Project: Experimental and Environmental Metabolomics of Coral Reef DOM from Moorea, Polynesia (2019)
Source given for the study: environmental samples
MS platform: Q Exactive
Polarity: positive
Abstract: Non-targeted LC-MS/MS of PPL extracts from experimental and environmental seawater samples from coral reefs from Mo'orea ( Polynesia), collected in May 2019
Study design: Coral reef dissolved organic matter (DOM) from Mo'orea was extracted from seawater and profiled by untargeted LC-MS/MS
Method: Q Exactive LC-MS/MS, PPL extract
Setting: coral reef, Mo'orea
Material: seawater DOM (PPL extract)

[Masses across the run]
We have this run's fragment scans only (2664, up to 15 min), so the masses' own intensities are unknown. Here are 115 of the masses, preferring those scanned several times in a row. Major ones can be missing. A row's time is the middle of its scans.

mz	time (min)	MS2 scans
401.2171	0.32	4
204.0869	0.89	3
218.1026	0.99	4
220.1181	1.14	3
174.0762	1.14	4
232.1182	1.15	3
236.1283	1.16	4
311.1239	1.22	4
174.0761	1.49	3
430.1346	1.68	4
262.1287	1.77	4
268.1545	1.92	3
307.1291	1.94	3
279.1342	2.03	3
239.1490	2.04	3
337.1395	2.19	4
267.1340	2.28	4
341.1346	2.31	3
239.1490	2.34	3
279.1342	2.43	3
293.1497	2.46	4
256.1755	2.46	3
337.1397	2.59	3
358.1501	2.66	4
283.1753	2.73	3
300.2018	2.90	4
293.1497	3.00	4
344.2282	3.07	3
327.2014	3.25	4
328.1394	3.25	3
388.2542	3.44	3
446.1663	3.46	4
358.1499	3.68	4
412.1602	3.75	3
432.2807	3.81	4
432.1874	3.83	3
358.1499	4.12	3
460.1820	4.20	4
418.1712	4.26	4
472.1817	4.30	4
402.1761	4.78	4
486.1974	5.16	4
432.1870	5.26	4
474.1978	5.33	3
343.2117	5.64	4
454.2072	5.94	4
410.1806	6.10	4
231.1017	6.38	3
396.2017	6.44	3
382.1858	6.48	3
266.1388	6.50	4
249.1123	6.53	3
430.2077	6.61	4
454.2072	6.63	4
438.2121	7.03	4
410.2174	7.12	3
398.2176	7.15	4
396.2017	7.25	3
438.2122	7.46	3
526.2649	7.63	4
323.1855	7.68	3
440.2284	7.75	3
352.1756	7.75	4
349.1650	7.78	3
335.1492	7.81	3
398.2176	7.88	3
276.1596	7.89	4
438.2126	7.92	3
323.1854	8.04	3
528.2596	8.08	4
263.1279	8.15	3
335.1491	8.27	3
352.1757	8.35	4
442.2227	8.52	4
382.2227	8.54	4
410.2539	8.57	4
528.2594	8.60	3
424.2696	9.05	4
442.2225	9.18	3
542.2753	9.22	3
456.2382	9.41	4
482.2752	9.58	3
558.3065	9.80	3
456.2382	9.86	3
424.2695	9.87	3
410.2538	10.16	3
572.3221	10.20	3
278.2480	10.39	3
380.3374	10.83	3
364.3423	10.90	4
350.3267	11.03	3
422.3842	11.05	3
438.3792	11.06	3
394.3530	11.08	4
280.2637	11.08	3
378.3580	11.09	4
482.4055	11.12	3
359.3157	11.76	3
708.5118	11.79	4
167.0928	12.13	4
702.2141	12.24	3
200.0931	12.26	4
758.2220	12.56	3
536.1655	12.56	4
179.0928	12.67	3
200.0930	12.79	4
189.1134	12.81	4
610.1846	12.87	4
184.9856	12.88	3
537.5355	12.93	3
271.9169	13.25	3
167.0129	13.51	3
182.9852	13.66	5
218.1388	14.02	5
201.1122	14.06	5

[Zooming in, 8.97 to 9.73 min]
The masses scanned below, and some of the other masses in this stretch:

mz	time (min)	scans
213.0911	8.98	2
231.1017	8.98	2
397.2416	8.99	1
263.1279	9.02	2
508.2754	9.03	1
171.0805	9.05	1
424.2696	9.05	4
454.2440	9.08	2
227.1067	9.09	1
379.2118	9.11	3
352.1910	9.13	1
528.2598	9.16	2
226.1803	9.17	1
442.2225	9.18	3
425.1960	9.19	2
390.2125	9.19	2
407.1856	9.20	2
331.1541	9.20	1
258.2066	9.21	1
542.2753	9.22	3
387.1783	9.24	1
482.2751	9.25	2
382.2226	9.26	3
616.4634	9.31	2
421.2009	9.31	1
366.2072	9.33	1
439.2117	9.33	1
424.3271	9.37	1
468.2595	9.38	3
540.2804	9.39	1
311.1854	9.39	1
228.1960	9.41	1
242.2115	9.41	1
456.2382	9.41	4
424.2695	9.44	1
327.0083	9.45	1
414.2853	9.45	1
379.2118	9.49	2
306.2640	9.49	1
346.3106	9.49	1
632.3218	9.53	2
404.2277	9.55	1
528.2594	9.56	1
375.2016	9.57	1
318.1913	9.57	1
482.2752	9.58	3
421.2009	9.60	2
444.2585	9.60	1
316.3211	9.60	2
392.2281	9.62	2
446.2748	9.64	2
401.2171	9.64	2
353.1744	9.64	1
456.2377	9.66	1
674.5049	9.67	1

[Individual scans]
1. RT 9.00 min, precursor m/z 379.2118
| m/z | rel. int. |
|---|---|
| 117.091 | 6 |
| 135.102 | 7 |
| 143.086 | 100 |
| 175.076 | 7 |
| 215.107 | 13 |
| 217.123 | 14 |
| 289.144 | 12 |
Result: Likely formula C21H30O6 ([M+H]+, ion C21H31O6+). (p = 0.88).
Peak assignments:
117.091 C6H13O2+
135.102 C6H15O3+
143.086 C11H11+
175.076 C11H11O2+
215.107 C14H15O2+
217.123 C14H17O2+
289.144 C17H21O4+

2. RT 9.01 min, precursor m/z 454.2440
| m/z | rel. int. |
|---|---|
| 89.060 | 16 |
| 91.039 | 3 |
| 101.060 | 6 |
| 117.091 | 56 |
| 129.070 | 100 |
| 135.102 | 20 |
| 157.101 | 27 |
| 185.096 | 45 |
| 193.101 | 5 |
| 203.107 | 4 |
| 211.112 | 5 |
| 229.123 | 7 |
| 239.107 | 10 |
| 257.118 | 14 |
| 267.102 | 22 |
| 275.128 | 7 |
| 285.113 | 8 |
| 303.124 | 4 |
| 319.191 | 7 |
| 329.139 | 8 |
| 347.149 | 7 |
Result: Likely formula C23H32O8 ([M+NH4]+, ion C23H36NO8+). (p = 0.98).
Peak assignments:
89.060 C4H9O2+
101.060 C5H9O2+
117.091 C6H13O2+
129.070 C10H9+
135.102 C6H15O3+
157.101 C12H13+
185.096 C13H13O+
193.101 C15H13+
203.107 C13H15O2+
211.112 C15H15O+
229.123 C15H17O2+
239.107 C16H15O2+
275.128 C16H19O4+
319.191 C19H27O4+

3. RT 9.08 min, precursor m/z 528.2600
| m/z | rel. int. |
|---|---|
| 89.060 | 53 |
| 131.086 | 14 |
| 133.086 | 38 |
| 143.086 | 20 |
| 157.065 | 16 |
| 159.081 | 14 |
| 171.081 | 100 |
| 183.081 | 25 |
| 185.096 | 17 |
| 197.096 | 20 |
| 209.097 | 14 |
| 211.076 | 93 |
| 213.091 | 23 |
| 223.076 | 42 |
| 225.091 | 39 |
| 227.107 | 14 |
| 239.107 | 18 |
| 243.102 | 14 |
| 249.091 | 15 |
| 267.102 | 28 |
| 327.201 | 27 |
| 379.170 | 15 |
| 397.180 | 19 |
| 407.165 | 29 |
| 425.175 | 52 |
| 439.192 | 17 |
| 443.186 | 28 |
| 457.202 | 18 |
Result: Likely formula C29H34O8 ([M+NH4]+, ion C29H38NO8+). (p = 0.98).
Peak assignments:
131.086 C10H11+
143.086 C11H11+
157.065 C11H9O+
159.081 C11H11O+
171.081 C12H11O+
183.081 C13H11O+
185.096 C13H13O+
197.096 C14H13O+
209.097 C15H13O+
211.076 C14H11O2+
213.091 C14H13O2+
223.076 C15H11O2+
225.091 C15H13O2+
227.107 C15H15O2+
239.107 C16H15O2+
243.102 C15H15O3+
249.091 C17H13O2+
267.102 C17H15O3+
379.170 C27H23O2+
397.180 C27H25O3+
425.175 C28H25O4+
439.192 C29H27O4+
443.186 C28H27O5+
457.202 C29H29O5+

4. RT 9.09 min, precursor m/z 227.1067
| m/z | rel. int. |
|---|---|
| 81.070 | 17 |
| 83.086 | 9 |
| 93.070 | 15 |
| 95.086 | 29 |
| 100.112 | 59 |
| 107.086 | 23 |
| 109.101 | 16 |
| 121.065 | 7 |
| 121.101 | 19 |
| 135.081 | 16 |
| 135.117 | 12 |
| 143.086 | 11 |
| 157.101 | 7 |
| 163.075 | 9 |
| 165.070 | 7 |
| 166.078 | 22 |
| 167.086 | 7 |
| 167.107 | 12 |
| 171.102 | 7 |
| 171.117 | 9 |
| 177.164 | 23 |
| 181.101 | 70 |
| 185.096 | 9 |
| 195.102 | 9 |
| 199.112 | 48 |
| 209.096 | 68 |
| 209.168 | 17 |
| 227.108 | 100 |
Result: Ion formula C15H15O2+; adduct and structure open. (p = 1.00).
Peak assignments:
81.070 C6H9+
93.070 C7H9+
95.086 C7H11+
107.086 C8H11+
121.065 C8H9O+
135.081 C9H11O+
143.086 C11H11+
157.101 C12H13+
163.075 C10H11O2+
165.070 C13H9+
166.078 C13H10+•
167.086 C13H11+
171.117 C13H15+
181.101 C14H13+
185.096 C13H13O+
199.112 C14H15O+
209.096 C15H13O+
227.108 precursor

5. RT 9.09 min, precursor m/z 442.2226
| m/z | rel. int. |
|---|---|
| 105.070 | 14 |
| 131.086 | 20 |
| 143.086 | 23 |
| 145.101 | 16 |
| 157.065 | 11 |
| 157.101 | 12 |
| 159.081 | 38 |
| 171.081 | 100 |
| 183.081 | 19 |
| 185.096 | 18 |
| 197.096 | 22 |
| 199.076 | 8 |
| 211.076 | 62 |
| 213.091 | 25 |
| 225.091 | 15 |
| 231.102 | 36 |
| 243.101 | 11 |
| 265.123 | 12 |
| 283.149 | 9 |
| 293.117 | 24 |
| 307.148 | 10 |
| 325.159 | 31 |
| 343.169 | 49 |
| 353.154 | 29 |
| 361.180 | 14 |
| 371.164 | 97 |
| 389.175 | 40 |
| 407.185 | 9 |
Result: Likely formula C25H28O6 ([M+NH4]+, ion C25H32NO6+). (p = 0.98).
Peak assignments:
105.070 C8H9+
131.086 C10H11+
143.086 C11H11+
145.101 C11H13+
157.065 C11H9O+
157.101 C12H13+
159.081 C11H11O+
171.081 C12H11O+
183.081 C13H11O+
185.096 C13H13O+
197.096 C14H13O+
199.076 C13H11O2+
211.076 C14H11O2+
213.091 C14H13O2+
225.091 C15H13O2+
231.102 C14H15O3+
243.101 C15H15O3+
265.123 C18H17O2+
283.149 C22H19+
293.117 C19H17O3+
307.148 C24H19+
325.159 C24H21O+
343.169 C24H23O2+
353.154 C25H21O2+
361.180 C24H25O3+
371.164 C25H23O3+
389.175 C25H25O4+
407.185 C25H27O5+

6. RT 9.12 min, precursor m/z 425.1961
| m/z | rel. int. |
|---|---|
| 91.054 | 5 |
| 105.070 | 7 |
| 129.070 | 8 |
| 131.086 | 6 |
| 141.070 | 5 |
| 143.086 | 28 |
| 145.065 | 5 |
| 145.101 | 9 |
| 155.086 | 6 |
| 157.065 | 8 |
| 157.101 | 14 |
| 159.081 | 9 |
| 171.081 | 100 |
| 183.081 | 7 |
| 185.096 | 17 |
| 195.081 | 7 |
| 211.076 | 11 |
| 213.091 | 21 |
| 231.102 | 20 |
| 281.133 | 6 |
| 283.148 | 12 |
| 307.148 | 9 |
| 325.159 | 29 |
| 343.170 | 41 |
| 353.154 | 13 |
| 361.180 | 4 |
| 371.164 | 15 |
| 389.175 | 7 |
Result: Elutes with scan 5, and together they fit one molecule, C25H28O6, as [M+NH4]+ there and [M+H]+ here. So this ion is probably C25H29O6+.
Peak assignments:
91.054 C7H7+
105.070 C8H9+
129.070 C10H9+
131.086 C10H11+
141.070 C11H9+
143.086 C11H11+
145.065 C10H9O+
145.101 C11H13+
155.086 C12H11+
157.065 C11H9O+
157.101 C12H13+
159.081 C11H11O+
171.081 C12H11O+
183.081 C13H11O+
185.096 C13H13O+
195.081 C14H11O+
211.076 C14H11O2+
213.091 C14H13O2+
231.102 C14H15O3+
281.133 C22H17+
283.148 C22H19+
307.148 C24H19+
325.159 C24H21O+
343.170 C24H23O2+
353.154 C25H21O2+
361.180 C24H25O3+
371.164 C25H23O3+
389.175 C25H25O4+

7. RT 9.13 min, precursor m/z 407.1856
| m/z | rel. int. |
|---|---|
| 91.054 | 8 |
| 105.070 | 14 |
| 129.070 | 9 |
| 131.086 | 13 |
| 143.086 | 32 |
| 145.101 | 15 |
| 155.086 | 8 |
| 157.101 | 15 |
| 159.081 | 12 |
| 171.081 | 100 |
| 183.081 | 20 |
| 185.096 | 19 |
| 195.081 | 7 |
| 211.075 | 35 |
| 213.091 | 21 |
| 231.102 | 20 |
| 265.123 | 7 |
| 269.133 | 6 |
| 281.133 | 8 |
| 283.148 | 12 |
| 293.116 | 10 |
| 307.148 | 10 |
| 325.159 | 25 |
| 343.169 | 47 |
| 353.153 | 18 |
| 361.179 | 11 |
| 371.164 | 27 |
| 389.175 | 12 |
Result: Appears at about the same time as scan 5, and the two masses fit one molecule, C25H28O6, as [M+NH4]+ there and [M+H-H2O]+ here. So this ion is probably C25H27O5+.
Peak assignments:
91.054 C7H7+
105.070 C8H9+
129.070 C10H9+
131.086 C10H11+
143.086 C11H11+
145.101 C11H13+
155.086 C12H11+
157.101 C12H13+
159.081 C11H11O+
171.081 C12H11O+
183.081 C13H11O+
185.096 C13H13O+
195.081 C14H11O+
211.075 C14H11O2+
213.091 C14H13O2+
231.102 C14H15O3+
265.123 C18H17O2+
269.133 C21H17+
281.133 C22H17+
283.148 C22H19+
307.148 C24H19+
325.159 C24H21O+
343.169 C24H23O2+
353.153 C25H21O2+
361.179 C24H25O3+
371.164 C25H23O3+
389.175 C25H25O4+

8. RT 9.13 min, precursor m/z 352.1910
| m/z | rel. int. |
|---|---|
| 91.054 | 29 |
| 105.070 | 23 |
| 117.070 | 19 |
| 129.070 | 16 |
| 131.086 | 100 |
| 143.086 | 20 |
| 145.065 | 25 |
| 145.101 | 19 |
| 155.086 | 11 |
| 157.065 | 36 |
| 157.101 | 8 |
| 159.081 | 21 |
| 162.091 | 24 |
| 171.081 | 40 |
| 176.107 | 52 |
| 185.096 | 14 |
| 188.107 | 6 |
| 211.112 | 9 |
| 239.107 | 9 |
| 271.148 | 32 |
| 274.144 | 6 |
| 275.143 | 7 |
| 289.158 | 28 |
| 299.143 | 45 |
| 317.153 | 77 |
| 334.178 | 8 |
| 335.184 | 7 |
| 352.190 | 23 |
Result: Ion formula C22H26NO3+; adduct and structure open. (p = 0.98).
Peak assignments:
91.054 C7H7+
105.070 C8H9+
117.070 C9H9+
129.070 C10H9+
131.086 C10H11+
143.086 C11H11+
145.065 C10H9O+
145.101 C11H13+
155.086 C12H11+
157.065 C11H9O+
157.101 C12H13+
159.081 C11H11O+
162.091 C10H12NO+
171.081 C12H11O+
176.107 C11H14NO+
185.096 C13H13O+
188.107 C12H14NO+
211.112 C15H15O+
239.107 C16H15O2+
271.148 C21H19+
274.144 C16H20NO3+
275.143 C20H19O+
299.143 C22H19O+
317.153 C22H21O2+
352.190 precursor

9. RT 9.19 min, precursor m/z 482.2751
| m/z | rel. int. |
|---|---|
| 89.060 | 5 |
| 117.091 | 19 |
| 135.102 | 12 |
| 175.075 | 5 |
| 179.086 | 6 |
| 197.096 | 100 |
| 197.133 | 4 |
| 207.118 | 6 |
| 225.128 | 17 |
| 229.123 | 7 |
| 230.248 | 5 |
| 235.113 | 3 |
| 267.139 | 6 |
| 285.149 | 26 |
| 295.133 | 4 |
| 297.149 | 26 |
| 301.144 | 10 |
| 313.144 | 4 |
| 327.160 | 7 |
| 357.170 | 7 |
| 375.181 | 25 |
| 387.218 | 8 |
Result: Likely formula C25H36O8 ([M+NH4]+, ion C25H40NO8+). (p = 0.97).
Peak assignments:
89.060 C4H9O2+
117.091 C6H13O2+
135.102 C6H15O3+
175.075 C11H11O2+
179.086 C14H11+
197.096 C14H13O+
197.133 C15H17+
207.118 C16H15+
225.128 C16H17O+
229.123 C15H17O2+
230.248 C14H32NO+

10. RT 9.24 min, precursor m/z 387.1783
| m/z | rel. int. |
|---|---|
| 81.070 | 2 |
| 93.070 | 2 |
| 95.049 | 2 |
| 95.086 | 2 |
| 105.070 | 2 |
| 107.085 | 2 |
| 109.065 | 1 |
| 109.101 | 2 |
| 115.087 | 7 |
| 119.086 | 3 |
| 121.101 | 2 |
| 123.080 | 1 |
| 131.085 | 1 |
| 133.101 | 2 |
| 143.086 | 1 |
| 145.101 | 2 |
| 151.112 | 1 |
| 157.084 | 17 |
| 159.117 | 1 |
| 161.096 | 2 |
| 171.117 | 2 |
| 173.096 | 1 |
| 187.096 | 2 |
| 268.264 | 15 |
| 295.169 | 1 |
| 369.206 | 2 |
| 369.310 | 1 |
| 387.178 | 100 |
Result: Likely formula C20H28O6 ([M+Na]+, ion C20H28NaO6+). (p = 0.95).
Peak assignments:
81.070 C6H9+
93.070 C7H9+
95.049 C6H7O+
95.086 C7H11+
105.070 C8H9+
107.085 C8H11+
109.065 C7H9O+
109.101 C8H13+
119.086 C9H11+
121.101 C9H13+
123.080 C8H11O+
131.085 C10H11+
133.101 C10H13+
143.086 C11H11+
145.101 C11H13+
151.112 C10H15O+
157.084 C6H14NaO3+
159.117 C12H15+
161.096 C11H13O+
171.117 C13H15+
173.096 C12H13O+
187.096 C9H15O4+
295.169 C20H23O2+
387.178 precursor

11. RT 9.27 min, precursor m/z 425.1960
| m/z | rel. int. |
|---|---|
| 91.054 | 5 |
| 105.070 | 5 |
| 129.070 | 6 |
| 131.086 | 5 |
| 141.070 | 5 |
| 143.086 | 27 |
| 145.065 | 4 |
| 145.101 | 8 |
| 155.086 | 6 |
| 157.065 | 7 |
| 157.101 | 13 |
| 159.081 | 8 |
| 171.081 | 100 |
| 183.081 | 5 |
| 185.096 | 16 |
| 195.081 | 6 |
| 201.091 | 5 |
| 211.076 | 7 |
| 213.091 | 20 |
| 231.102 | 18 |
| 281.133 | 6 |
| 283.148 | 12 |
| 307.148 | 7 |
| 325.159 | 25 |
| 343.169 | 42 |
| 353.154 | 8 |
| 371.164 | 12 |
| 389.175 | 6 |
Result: Comes out with scan 5, and the two masses fit one molecule, C25H28O6, as [M+NH4]+ there and [M+H]+ here. So this ion is probably C25H29O6+.
Peak assignments:
91.054 C7H7+
105.070 C8H9+
129.070 C10H9+
131.086 C10H11+
141.070 C11H9+
143.086 C11H11+
145.101 C11H13+
155.086 C12H11+
157.065 C11H9O+
157.101 C12H13+
159.081 C11H11O+
171.081 C12H11O+
183.081 C13H11O+
185.096 C13H13O+
195.081 C14H11O+
201.091 C13H13O2+
211.076 C14H11O2+
213.091 C14H13O2+
231.102 C14H15O3+
281.133 C22H17+
283.148 C22H19+
307.148 C24H19+
325.159 C24H21O+
343.169 C24H23O2+
353.154 C25H21O2+
371.164 C25H23O3+
389.175 C25H25O4+

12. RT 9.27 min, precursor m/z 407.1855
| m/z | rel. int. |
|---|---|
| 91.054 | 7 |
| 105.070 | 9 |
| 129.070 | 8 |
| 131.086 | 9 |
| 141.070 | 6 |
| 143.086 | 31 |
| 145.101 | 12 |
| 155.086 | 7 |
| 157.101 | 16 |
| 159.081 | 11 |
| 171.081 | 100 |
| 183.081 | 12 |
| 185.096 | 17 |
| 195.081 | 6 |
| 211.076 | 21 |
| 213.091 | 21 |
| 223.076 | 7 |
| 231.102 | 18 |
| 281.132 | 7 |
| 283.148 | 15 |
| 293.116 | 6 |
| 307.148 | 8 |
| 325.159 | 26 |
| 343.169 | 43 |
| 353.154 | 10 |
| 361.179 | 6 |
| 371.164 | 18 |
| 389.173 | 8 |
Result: Appears at about the same time as scan 5, and together they fit one molecule, C25H28O6, as [M+NH4]+ there and [M+H-H2O]+ here. The ion is then C25H27O5+.
Peak assignments:
91.054 C7H7+
105.070 C8H9+
129.070 C10H9+
131.086 C10H11+
141.070 C11H9+
143.086 C11H11+
145.101 C11H13+
155.086 C12H11+
157.101 C12H13+
159.081 C11H11O+
171.081 C12H11O+
183.081 C13H11O+
185.096 C13H13O+
195.081 C14H11O+
211.076 C14H11O2+
213.091 C14H13O2+
223.076 C15H11O2+
231.102 C14H15O3+
281.132 C22H17+
283.148 C22H19+
307.148 C24H19+
325.159 C24H21O+
343.169 C24H23O2+
353.154 C25H21O2+
361.179 C24H25O3+
371.164 C25H23O3+

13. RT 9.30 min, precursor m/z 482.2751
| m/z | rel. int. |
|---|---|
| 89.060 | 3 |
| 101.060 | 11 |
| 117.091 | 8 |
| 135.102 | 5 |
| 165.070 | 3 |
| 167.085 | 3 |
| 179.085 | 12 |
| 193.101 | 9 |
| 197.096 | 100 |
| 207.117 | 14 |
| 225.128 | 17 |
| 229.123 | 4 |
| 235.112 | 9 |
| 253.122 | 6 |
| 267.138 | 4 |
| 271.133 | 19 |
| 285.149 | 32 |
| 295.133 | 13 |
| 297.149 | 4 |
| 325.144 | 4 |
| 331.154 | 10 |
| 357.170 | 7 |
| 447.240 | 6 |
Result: Likely formula C25H36O8 ([M+NH4]+, ion C25H40NO8+). (p = 0.95).
Peak assignments:
101.060 C5H9O2+
117.091 C6H13O2+
135.102 C6H15O3+
179.085 C14H11+
193.101 C15H13+
197.096 C14H13O+
207.117 C16H15+
225.128 C16H17O+
229.123 C15H17O2+
235.112 C17H15O+
253.122 C17H17O2+

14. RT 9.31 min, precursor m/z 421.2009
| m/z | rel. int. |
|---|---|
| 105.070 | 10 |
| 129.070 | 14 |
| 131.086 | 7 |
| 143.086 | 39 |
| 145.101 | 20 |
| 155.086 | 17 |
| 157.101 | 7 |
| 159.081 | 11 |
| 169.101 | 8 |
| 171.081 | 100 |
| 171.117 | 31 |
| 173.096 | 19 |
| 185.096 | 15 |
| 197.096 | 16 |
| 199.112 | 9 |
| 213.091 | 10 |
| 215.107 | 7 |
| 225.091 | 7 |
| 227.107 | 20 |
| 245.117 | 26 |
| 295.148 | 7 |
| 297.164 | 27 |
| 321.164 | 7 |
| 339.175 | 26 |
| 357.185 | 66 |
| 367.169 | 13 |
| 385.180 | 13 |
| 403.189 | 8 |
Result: Ion formula C26H29O5+; adduct and structure open. (p = 1.00).
Peak assignments:
105.070 C8H9+
129.070 C10H9+
131.086 C10H11+
143.086 C11H11+
145.101 C11H13+
155.086 C12H11+
157.101 C12H13+
159.081 C11H11O+
169.101 C13H13+
171.081 C12H11O+
171.117 C13H15+
173.096 C12H13O+
185.096 C13H13O+
197.096 C14H13O+
199.112 C14H15O+
213.091 C14H13O2+
215.107 C14H15O2+
225.091 C15H13O2+
227.107 C15H15O2+
245.117 C15H17O3+
295.148 C23H19+
297.164 C23H21+
321.164 C25H21+
339.175 C25H23O+
357.185 C25H25O2+
367.169 C26H23O2+
385.180 C26H25O3+

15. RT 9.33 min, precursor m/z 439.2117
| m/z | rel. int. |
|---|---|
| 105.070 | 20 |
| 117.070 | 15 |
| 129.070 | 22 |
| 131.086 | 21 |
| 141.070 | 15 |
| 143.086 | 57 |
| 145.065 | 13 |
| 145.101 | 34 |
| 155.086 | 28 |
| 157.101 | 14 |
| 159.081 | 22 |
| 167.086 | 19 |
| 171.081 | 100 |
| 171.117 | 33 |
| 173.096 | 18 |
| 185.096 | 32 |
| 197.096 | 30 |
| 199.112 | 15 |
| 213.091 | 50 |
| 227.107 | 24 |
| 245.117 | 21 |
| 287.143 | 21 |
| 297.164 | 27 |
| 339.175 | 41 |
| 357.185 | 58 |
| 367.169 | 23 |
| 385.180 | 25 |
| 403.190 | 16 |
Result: Ion formula C26H31O6+; adduct and structure open. (p = 0.99).
Peak assignments:
105.070 C8H9+
117.070 C9H9+
129.070 C10H9+
131.086 C10H11+
141.070 C11H9+
143.086 C11H11+
145.065 C10H9O+
145.101 C11H13+
155.086 C12H11+
157.101 C12H13+
159.081 C11H11O+
167.086 C13H11+
171.081 C12H11O+
171.117 C13H15+
173.096 C12H13O+
185.096 C13H13O+
197.096 C14H13O+
199.112 C14H15O+
213.091 C14H13O2+
227.107 C15H15O2+
245.117 C15H17O3+
287.143 C21H19O+
297.164 C23H21+
339.175 C25H23O+
357.185 C25H25O2+
367.169 C26H23O2+
385.180 C26H25O3+
403.190 C26H27O4+

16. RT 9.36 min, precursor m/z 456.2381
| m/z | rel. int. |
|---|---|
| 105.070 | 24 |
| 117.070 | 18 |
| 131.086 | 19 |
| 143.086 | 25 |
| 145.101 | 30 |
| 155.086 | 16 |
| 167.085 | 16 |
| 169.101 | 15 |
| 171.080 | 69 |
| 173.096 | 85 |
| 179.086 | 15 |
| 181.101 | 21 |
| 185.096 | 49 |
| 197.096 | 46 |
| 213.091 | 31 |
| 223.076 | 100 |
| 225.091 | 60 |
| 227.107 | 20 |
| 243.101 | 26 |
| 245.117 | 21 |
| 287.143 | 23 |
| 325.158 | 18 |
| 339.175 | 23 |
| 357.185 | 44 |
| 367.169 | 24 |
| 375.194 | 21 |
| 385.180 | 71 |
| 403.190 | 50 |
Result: Likely formula C26H30O6 ([M+NH4]+, ion C26H34NO6+). (p = 0.98).
Peak assignments:
105.070 C8H9+
117.070 C9H9+
131.086 C10H11+
143.086 C11H11+
145.101 C11H13+
155.086 C12H11+
167.085 C13H11+
169.101 C13H13+
171.080 C12H11O+
173.096 C12H13O+
179.086 C14H11+
181.101 C14H13+
185.096 C13H13O+
197.096 C14H13O+
213.091 C14H13O2+
223.076 C15H11O2+
225.091 C15H13O2+
227.107 C15H15O2+
243.101 C15H15O3+
245.117 C15H17O3+
325.158 C24H21O+
339.175 C25H23O+
357.185 C25H25O2+
367.169 C26H23O2+
385.180 C26H25O3+
403.190 C26H27O4+

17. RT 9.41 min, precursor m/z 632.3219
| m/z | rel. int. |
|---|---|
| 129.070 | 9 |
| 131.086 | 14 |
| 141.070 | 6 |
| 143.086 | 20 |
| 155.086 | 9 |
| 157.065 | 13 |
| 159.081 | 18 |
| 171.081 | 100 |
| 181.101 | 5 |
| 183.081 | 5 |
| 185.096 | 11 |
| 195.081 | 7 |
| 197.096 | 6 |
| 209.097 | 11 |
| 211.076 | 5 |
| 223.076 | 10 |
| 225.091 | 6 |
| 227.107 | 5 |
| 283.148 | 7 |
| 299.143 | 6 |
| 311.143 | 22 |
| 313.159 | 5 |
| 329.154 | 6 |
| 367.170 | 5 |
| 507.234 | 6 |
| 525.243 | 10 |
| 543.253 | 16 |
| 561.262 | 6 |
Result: Likely formula C37H42O8 ([M+NH4]+, ion C37H46NO8+). (p = 0.90).
Peak assignments:
129.070 C10H9+
131.086 C10H11+
141.070 C11H9+
143.086 C11H11+
155.086 C12H11+
157.065 C11H9O+
159.081 C11H11O+
171.081 C12H11O+
181.101 C14H13+
183.081 C13H11O+
185.096 C13H13O+
195.081 C14H11O+
197.096 C14H13O+
209.097 C15H13O+
211.076 C14H11O2+
223.076 C15H11O2+
225.091 C15H13O2+
227.107 C15H15O2+
283.148 C22H19+
299.143 C22H19O+
311.143 C23H19O+
313.159 C23H21O+
329.154 C23H21O2+
367.170 C26H23O2+
543.253 C37H35O4+

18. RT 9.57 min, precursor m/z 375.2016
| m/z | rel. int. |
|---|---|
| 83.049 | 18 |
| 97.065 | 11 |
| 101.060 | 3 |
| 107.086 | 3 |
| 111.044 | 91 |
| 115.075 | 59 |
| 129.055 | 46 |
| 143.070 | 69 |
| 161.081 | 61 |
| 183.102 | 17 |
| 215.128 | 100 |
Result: Ion formula C18H31O8+; adduct and structure open. (p = 1.00).
Peak assignments:
83.049 C5H7O+
97.065 C6H9O+
111.044 C6H7O2+
115.075 C6H11O2+
129.055 C6H9O3+
143.070 C7H11O3+
161.081 C7H13O4+
183.102 C10H15O3+
215.128 C11H19O4+

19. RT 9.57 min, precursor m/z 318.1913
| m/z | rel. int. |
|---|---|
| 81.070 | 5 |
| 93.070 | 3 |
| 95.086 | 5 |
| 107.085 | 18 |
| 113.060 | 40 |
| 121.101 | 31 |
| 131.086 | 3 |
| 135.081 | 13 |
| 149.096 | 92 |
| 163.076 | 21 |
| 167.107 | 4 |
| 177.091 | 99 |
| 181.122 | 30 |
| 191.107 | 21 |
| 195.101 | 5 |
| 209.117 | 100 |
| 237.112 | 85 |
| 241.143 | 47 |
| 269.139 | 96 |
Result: Likely formula C15H24O6 ([M+NH4]+, ion C15H28NO6+). (p = 1.00).
Peak assignments:
81.070 C6H9+
95.086 C7H11+
107.085 C8H11+
113.060 C6H9O2+
121.101 C9H13+
135.081 C9H11O+
149.096 C10H13O+
163.076 C10H11O2+
167.107 C10H15O2+
181.122 C11H17O2+
191.107 C12H15O2+
209.117 C12H17O3+
237.112 C13H17O4+
241.143 C13H21O4+
269.139 C14H21O5+

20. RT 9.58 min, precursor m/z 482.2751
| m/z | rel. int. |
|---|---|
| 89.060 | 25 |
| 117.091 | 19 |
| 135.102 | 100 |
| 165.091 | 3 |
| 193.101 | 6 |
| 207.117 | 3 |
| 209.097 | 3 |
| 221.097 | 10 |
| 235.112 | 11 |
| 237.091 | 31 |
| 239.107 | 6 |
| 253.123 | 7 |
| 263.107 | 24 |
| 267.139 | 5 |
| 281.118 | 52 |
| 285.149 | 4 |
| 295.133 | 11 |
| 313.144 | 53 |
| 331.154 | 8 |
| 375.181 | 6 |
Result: Likely formula C25H36O8 ([M+NH4]+, ion C25H40NO8+). (p = 0.95).
Peak assignments:
89.060 C4H9O2+
117.091 C6H13O2+
135.102 C6H15O3+
193.101 C15H13+
221.097 C16H13O+
235.112 C17H15O+
237.091 C16H13O2+
239.107 C16H15O2+
253.123 C17H17O2+
263.107 C18H15O2+

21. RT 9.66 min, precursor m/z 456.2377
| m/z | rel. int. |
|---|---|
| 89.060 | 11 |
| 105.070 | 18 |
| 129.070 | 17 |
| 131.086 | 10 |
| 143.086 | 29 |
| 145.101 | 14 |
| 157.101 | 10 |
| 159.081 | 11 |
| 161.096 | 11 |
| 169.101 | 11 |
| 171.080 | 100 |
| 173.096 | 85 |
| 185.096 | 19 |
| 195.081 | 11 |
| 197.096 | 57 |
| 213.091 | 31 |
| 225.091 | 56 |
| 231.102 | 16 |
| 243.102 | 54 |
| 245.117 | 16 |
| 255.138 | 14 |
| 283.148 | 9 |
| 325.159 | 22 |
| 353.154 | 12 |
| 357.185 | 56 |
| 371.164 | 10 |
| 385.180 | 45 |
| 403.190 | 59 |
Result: Likely formula C26H30O6 ([M+NH4]+, ion C26H34NO6+). (p = 0.97).
Peak assignments:
105.070 C8H9+
129.070 C10H9+
131.086 C10H11+
143.086 C11H11+
145.101 C11H13+
157.101 C12H13+
159.081 C11H11O+
161.096 C11H13O+
169.101 C13H13+
171.080 C12H11O+
173.096 C12H13O+
185.096 C13H13O+
195.081 C14H11O+
197.096 C14H13O+
213.091 C14H13O2+
225.091 C15H13O2+
231.102 C14H15O3+
243.102 C15H15O3+
245.117 C15H17O3+
255.138 C17H19O2+
325.159 C24H21O+
353.154 C25H21O2+
357.185 C25H25O2+
371.164 C25H23O3+
385.180 C26H25O3+
403.190 C26H27O4+

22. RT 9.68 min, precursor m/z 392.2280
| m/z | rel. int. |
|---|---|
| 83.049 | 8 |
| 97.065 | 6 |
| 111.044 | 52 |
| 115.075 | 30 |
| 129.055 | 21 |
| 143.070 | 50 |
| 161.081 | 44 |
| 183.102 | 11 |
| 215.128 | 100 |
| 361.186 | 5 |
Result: Likely formula C18H30O8 ([M+NH4]+, ion C18H34NO8+). (p = 1.00).
Structure candidates for C18H30O8 [M+NH4]+, most likely first:
27% COC(=O)CCCCC(=O)OCCCCOC(=O)CCCCC(=O)OC
73% other
Peak assignments:
83.049 C5H7O+
97.065 C6H9O+
111.044 C6H7O2+
115.075 C6H11O2+
129.055 C6H9O3+
143.070 C7H11O3+
161.081 C7H13O4+
183.102 C10H15O3+
215.128 C11H19O4+
361.186 C17H29O8+

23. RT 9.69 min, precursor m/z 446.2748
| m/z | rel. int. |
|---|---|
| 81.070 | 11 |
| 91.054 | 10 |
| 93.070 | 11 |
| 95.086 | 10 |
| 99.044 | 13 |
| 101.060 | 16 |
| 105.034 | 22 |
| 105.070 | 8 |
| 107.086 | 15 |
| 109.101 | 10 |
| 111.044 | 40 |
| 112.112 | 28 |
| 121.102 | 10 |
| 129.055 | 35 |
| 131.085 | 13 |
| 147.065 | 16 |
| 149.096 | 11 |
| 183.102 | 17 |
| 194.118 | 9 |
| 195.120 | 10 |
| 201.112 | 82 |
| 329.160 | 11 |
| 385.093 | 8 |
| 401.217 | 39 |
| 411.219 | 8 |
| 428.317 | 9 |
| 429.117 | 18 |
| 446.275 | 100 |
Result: Ion formula C22H40NO8+; adduct and structure open. (p = 0.91).
Peak assignments:
81.070 C6H9+
91.054 C7H7+
93.070 C7H9+
95.086 C7H11+
99.044 C5H7O2+
101.060 C5H9O2+
105.034 C7H5O+
105.070 C8H9+
107.086 C8H11+
109.101 C8H13+
111.044 C6H7O2+
121.102 C9H13+
129.055 C6H9O3+
131.085 C10H11+
147.065 C6H11O4+
149.096 C10H13O+
183.102 C10H15O3+
194.118 C11H16NO2+
201.112 C10H17O4+
329.160 C16H25O7+
401.217 C20H33O8+
446.275 precursor

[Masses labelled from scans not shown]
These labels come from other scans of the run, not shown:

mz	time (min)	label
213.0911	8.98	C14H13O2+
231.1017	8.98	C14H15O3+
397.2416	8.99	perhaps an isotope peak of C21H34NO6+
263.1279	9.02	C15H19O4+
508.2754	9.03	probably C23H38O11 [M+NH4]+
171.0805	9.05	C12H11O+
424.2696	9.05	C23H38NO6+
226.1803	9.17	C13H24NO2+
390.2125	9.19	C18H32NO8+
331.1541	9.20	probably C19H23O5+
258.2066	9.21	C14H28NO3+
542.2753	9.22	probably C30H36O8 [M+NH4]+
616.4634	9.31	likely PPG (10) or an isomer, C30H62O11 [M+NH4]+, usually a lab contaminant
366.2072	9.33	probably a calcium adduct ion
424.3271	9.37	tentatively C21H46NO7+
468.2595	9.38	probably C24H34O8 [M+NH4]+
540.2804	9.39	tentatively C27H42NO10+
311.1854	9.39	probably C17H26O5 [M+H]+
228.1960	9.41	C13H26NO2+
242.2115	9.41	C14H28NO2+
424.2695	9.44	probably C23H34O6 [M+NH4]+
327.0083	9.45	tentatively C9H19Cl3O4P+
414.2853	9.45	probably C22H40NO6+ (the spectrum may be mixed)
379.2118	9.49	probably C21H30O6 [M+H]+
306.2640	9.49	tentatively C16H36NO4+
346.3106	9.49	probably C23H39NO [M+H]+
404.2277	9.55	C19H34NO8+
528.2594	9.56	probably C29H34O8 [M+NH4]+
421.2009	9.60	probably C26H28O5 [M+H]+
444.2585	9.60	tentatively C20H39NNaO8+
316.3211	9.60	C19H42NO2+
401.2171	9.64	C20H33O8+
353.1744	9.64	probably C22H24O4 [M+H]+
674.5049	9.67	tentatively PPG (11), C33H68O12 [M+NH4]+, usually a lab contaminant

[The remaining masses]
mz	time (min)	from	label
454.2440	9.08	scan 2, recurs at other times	probably C23H32O8 [M+NH4]+ (perhaps background, or a peak's tail)
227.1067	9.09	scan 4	C15H15O2+
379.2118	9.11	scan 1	probably C21H30O6 [M+H]+
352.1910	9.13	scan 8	C22H26NO3+
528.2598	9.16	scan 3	probably C29H34O8 [M+NH4]+
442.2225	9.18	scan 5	probably C25H28O6 [M+NH4]+
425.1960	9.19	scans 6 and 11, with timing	probably [M+H]+ of the molecule that gives 442.2225 (C25H28O6)
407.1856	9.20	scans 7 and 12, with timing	probably [M+H-H2O]+ of the molecule that gives 442.2225 (C25H28O6)
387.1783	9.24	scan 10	probably C20H28O6 [M+Na]+
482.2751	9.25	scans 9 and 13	probably C25H36O8 [M+NH4]+
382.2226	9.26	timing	probably [M+NH4]+ of the molecule that gives 387.1783 (C20H28O6)
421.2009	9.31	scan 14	C26H29O5+
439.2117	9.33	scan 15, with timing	probably [M+H]+ of the molecule that gives 456.2382 (C26H30O6)
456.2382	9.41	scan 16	probably C26H30O6 [M+NH4]+
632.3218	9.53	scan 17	probably C37H42O8 [M+NH4]+
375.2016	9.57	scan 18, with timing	probably [M+H]+ of the molecule that gives 392.2281 (C18H30O8)
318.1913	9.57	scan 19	probably C15H24O6 [M+NH4]+
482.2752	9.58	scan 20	probably C25H36O8 [M+NH4]+
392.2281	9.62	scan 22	probably C18H30O8 [M+NH4]+
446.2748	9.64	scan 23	C22H40NO8+
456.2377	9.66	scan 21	probably C26H30O6 [M+NH4]+

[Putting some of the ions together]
- At 9.18 min, 3 masses probably come from one molecule, C25H28O6: 442.2225 [M+NH4]+, 425.1960 [M+H]+ and 407.1856 [M+H-H2O]+.
- At 9.24 min, 2 masses probably come from one molecule, C20H28O6: 387.1783 [M+Na]+ and 382.2226 [M+NH4]+.
- At 9.41 min, 2 masses probably come from one molecule, C26H30O6: 456.2382 [M+NH4]+ and 439.2117 [M+H]+.
- At 9.62 min, 2 masses probably come from one molecule, C18H30O8: 392.2281 [M+NH4]+ and 375.2016 [M+H]+.